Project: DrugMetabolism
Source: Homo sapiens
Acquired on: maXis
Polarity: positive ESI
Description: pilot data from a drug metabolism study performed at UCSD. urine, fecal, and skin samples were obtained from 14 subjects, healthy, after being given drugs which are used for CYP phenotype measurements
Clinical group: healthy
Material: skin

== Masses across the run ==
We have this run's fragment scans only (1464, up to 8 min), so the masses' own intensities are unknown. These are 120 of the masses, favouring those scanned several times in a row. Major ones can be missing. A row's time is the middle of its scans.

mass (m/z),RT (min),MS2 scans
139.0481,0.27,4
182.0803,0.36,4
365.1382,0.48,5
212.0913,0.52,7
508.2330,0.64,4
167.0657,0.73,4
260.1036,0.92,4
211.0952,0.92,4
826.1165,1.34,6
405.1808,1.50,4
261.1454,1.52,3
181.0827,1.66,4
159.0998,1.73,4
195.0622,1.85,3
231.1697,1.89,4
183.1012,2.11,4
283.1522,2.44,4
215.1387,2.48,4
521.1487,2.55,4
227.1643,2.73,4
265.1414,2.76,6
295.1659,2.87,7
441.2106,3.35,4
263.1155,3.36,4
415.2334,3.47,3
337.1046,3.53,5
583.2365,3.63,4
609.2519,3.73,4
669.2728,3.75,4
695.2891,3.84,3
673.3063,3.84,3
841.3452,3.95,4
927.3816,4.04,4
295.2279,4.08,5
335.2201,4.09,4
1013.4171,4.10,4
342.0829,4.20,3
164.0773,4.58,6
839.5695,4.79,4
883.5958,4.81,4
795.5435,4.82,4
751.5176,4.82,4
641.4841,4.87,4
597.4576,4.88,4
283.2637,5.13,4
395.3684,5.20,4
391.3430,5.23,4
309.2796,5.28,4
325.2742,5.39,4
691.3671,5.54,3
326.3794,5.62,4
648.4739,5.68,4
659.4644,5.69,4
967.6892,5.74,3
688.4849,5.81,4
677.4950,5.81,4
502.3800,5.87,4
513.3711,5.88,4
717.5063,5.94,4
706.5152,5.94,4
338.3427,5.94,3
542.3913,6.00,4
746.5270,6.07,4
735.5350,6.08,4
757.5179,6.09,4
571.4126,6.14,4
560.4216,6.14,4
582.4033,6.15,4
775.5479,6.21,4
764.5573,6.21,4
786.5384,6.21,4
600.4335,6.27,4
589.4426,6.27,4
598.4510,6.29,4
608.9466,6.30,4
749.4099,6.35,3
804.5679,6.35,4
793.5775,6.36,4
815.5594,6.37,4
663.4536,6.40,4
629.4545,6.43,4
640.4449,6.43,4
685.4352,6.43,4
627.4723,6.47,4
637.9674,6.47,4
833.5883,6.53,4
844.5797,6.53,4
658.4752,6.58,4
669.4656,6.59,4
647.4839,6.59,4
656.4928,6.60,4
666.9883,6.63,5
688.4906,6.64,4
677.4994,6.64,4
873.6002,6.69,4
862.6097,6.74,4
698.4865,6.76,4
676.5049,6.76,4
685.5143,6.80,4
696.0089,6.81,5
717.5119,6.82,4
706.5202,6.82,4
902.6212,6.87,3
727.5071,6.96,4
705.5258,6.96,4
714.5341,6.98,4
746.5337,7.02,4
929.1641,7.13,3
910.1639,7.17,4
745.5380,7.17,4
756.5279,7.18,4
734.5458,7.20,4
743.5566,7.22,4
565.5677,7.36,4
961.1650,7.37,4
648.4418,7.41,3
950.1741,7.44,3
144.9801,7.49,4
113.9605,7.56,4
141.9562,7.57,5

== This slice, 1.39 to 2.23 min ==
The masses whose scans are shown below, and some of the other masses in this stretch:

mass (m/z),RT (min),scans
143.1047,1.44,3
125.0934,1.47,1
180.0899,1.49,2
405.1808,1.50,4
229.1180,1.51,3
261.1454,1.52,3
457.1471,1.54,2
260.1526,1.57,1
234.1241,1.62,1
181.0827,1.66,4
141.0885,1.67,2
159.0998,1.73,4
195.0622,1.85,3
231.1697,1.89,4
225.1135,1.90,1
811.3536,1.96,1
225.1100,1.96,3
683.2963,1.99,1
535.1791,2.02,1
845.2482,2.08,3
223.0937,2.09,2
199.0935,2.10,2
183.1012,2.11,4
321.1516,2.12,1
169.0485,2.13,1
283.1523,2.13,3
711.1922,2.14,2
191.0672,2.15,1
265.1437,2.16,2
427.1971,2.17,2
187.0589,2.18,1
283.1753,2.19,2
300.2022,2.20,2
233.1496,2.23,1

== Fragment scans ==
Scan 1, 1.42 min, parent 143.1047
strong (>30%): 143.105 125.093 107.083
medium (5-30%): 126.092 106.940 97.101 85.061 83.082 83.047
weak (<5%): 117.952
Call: Ion formula probably C6H16NaO2+. This ion alone may not settle the call. Estimated probability 0.76.
Annotated peaks:
  83.047 C3H8NaO+ (C3H8O lost)
  125.093 C6H14NaO+ (H2O lost)
  143.105 C6H16NaO2+ precursor

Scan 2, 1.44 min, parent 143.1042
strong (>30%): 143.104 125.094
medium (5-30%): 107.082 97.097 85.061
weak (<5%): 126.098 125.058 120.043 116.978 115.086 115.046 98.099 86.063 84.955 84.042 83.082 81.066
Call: Ion formula probably C6H16NaO2+. This ion alone may not settle the call. Estimated probability 0.85.
Annotated peaks:
  125.094 C6H14NaO+ (H2O lost)
  143.104 C6H16NaO2+ precursor

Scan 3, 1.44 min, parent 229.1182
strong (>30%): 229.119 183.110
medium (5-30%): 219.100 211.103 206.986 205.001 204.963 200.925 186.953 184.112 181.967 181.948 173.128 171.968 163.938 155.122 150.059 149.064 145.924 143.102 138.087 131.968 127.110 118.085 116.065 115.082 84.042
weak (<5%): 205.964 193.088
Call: C10H17N2O4+; most likely C10H16N2O4 as [M+H]+. No structure assigned. Estimated probability 0.89.
Annotated peaks:
  118.085 C5H12NO2+ (C5H5NO2 lost)
  127.110 C8H15O+ (C2H2N2O3 lost)
  173.128 C8H17N2O2+ (C2O2 lost)
  183.110 C9H15N2O2+ (CH2O2 lost)
  229.119 C10H17N2O4+ precursor
Structure candidates for C10H16N2O4 [M+H]+, most likely first:
  Pyroglutamylvaline, CC(C)C(NC(=O)C1CCC(=O)N1)C(=O)O, p=0.34
  not listed, p=0.66

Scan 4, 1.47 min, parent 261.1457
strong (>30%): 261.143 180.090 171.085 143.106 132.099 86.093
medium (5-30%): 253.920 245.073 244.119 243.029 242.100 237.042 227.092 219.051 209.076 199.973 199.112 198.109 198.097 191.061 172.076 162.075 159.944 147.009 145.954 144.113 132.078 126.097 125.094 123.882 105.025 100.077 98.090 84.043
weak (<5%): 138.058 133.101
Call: Ion formula probably C11H21N2O5+.

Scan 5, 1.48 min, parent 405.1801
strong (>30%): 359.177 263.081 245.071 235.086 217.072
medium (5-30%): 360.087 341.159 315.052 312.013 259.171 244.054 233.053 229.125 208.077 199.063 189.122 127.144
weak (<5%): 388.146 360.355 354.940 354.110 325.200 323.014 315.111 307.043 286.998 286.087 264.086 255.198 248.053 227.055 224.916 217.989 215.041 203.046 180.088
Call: Ion formula probably C24H25N2O4+. This scan alone may not settle the call. Estimated probability 0.77.
Annotated peaks:
  189.122 C8H17N2O3+
  208.077 C14H10NO+ (C10H15NO3 lost)
  233.053 C11H9N2O4+ (C13H16 lost)
  235.086 C15H11N2O+ (C9H14O3 lost)
  245.071 C16H9N2O+ (C8H16O3 lost)
  263.081 C16H11N2O2+ (C8H14O2 lost)
  286.087 C19H12NO2+ (C5H13NO2 lost)
  315.111 C20H15N2O2+ (C4H10O2 lost)
  359.177 C23H23N2O2+ (CH2O2 lost)

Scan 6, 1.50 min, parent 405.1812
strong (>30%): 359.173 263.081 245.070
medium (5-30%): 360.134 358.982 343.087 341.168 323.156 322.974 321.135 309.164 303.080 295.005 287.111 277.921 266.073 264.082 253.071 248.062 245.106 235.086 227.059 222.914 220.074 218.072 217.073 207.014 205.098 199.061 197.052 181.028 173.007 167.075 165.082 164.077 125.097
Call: Ion formula probably C24H25N2O4+. This scan alone may not settle the call. Estimated probability 0.76.
Annotated peaks:
  125.097 C8H13O+
  205.098 C11H13N2O2+
  217.073 C15H9N2+ (C9H16O4 lost)
  220.074 C15H10NO+ (C9H15NO3 lost)
  235.086 C15H11N2O+ (C9H14O3 lost)
  245.070 C16H9N2O+ (C8H16O3 lost)
  245.106 C17H13N2+ (C7H12O4 lost)
  323.156 C23H19N2+
  359.173 C23H23N2O2+ (CH2O2 lost)

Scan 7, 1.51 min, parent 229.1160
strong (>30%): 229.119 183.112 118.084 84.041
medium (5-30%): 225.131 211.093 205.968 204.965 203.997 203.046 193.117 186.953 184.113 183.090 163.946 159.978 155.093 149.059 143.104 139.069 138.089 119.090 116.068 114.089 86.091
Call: C10H17N2O4+; most likely C10H16N2O4 as [M+H]+. No structure assigned. Estimated probability 0.88. Class: Carboxylic acids and derivatives. This scan alone may not settle the call.
Annotated peaks:
  114.089 C6H12NO+ (C4H5NO3 lost)
  116.068 C5H10NO2+ (C5H7NO2 lost)
  118.084 C5H12NO2+ (C5H5NO2 lost)
  139.069 C3H11N2O4+ (C7H6 lost)
  149.059 C9H9O2+
  183.112 C9H15N2O2+ (CH2O2 lost)
  229.119 C10H17N2O4+ precursor
Structure candidates for C10H16N2O4 [M+H]+, most likely first:
  Pyroglutamylvaline, CC(C)C(NC(=O)C1CCC(=O)N1)C(=O)O, p=0.36
  not listed, p=0.64

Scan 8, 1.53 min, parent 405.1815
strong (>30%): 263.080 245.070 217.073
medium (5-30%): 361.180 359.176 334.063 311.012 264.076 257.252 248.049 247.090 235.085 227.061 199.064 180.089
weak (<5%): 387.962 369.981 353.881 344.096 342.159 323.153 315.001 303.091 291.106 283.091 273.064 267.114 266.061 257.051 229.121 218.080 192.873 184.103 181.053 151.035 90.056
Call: Ion formula probably C24H25N2O4+. This scan alone may not settle the call. Estimated probability 0.72.
Annotated peaks:
  90.056 C3H8NO2+
  217.073 C15H9N2+ (C9H16O4 lost)
  235.085 C15H11N2O+ (C9H14O3 lost)
  245.070 C16H9N2O+ (C8H16O3 lost)
  263.080 C16H11N2O2+ (C8H14O2 lost)
  273.064 C17H9N2O2+ (C7H16O2 lost)
  323.153 C23H19N2+
  359.176 C23H23N2O2+ (CH2O2 lost)

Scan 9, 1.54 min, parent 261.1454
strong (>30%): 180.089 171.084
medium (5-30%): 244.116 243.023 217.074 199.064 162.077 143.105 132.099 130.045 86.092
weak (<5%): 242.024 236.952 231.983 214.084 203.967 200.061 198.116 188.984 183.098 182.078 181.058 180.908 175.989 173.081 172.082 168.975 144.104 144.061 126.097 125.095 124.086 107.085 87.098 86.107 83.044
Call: Tentatively gamma-Glutamylleucine, CC(C)CC(NC(=O)CCC(N)C(=O)O)C(=O)O or a related isomer (C11H20N2O5, [M+H]+). Estimated probability 0.56.
Annotated peaks:
  143.105 C8H15O2+ (C3H6N2O3 lost)
  162.077 C6H12NO4+ (C5H9NO lost)
  244.116 C11H18NO5+ (NH3 lost)
Structure candidates for C11H20N2O5 [M+H]+, most likely first:
  gamma-Glutamylleucine, CC(C)CC(NC(=O)CCC(N)C(=O)O)C(=O)O, p=0.14
  gamma-Glu-Ile, CCC(C)C(NC(=O)CCC(N)C(=O)O)C(=O)O, p=0.10
  2-[[(4S)-4-amino-4-carboxybutanoyl]amino]hexanoic acid, CCCCC(NC(=O)CCC(N)C(=O)O)C(=O)O, p=0.05
  not listed, p=0.71

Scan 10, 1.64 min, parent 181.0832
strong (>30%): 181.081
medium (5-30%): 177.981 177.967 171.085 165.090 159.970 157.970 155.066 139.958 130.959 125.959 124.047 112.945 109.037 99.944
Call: Reads as inorganic or metal-containing ion. This scan alone may not settle the call. Estimated probability 0.75.

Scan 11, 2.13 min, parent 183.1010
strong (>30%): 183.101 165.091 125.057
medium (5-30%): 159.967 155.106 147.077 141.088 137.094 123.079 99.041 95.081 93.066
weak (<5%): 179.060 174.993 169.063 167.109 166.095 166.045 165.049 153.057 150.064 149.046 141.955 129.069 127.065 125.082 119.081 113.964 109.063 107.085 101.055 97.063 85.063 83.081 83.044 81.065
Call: Ion formula probably C10H15O3+. Estimated probability 0.81.
Annotated peaks:
  85.063 C5H9O+ (C5H6O2 lost)
  97.063 C6H9O+ (C4H6O2 lost)
  107.085 C8H11+ (C2H4O3 lost)
  123.079 C8H11O+ (C2H4O2 lost)
  125.057 C7H9O2+ (C3H6O lost)
  137.094 C9H13O+ (CH2O2 lost)
  155.106 C9H15O2+ (CO lost)
  165.091 C10H13O2+ (H2O lost)
  183.101 C10H15O3+ precursor

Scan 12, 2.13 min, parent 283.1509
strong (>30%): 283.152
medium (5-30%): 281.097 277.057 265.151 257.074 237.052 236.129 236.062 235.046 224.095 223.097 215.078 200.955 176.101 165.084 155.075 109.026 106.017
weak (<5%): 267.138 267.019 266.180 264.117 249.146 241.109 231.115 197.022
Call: Ion formula probably C15H23O5+. This scan alone may not settle the call.

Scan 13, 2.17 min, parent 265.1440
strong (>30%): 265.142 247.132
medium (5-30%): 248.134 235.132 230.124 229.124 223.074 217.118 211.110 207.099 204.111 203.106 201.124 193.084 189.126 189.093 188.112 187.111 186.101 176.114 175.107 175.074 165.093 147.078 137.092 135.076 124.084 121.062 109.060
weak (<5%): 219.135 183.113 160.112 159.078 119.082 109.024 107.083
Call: C15H21O4+; most likely C15H20O4 as [M+H]+. No structure assigned. Estimated probability 0.73.
Annotated peaks:
  159.078 C11H11O+ (C4H10O3 lost)
  175.074 C11H11O2+ (C4H10O2 lost)
  187.111 C13H15O+ (C2H6O3 lost)
  189.126 C13H17O+ (C2H4O3 lost)
  193.084 C11H13O3+ (C4H8O lost)
  201.124 C14H17O+ (CH2O2 + H2O lost)
  203.106 C13H15O2+ (C2H6O2 lost)
  207.099 C12H15O3+ (C3H6O lost)
  211.110 C15H15O+ (3 H2O lost)
  219.135 C14H19O2+ (CH2O2 lost)
  235.132 C14H19O3+ (CH2O lost)
  247.132 C15H19O3+ (H2O lost)
  265.142 C15H21O4+ precursor

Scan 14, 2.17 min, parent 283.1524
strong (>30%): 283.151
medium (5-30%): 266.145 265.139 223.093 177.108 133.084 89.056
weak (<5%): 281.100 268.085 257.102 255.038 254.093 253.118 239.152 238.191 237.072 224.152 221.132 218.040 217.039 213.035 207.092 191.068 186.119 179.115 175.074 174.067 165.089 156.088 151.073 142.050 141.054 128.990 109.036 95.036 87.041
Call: Ion formula probably C15H23O5+. This scan alone may not settle the call.

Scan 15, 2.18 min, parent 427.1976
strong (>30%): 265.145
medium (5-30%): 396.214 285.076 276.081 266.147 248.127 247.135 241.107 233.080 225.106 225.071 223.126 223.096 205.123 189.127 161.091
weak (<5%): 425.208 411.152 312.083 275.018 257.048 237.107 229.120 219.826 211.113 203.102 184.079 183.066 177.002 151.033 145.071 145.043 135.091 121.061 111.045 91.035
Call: The ion is C21H31O9+. This scan alone may not settle the call.

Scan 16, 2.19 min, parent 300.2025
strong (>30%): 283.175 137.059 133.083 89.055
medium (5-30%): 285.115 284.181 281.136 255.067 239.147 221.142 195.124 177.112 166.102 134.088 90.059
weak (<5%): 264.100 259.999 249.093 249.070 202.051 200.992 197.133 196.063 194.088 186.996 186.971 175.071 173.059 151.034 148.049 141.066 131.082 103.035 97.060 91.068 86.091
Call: Ion formula probably C12H30NO7+. This ion alone may not settle the call.

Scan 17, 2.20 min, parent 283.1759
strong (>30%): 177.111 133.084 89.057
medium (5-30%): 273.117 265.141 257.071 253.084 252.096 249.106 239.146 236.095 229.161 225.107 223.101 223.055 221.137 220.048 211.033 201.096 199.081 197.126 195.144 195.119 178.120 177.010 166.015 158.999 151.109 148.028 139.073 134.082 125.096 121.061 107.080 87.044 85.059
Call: Ion formula probably C12H27O7+.

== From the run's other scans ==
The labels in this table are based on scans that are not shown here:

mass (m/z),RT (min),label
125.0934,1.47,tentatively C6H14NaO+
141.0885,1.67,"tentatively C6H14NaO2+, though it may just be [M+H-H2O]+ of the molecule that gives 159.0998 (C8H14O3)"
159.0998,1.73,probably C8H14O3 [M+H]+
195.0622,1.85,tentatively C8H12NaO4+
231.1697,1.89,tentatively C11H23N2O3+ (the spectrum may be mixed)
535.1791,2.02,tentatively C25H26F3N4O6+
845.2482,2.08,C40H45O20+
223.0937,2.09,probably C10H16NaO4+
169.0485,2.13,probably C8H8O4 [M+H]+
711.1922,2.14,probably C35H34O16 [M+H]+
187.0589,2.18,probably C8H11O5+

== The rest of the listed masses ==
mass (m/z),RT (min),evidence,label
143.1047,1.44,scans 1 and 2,tentatively C6H16NaO2+
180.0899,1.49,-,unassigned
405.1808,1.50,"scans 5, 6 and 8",tentatively C24H25N2O4+
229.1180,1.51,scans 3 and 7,probably C10H16N2O4 [M+H]+
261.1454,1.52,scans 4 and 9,"tentatively gamma-Glutamylleucine or an isomer, C11H20N2O5 [M+H]+"
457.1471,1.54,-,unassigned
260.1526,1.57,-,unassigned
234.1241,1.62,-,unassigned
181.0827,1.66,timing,probably [M+Na]+ of the molecule that gives 159.0998 (C8H14O3)
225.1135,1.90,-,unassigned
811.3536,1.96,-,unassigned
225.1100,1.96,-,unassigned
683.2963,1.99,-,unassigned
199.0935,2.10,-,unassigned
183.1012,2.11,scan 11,tentatively C10H15O3+
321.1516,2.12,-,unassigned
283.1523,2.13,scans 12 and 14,tentatively C15H23O5+
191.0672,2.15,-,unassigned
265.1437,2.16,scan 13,probably C15H20O4 [M+H]+
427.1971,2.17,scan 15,probably C21H31O9+
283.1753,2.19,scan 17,"tentatively C12H27O7+, in a PEG-type series, so probably a contaminant"
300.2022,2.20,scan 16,tentatively C12H30NO7+
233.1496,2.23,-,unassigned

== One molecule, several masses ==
- At 1.73 min, 2 masses probably come from one molecule, C8H14O3: 159.0998 [M+H]+ and 181.0827 [M+Na]+.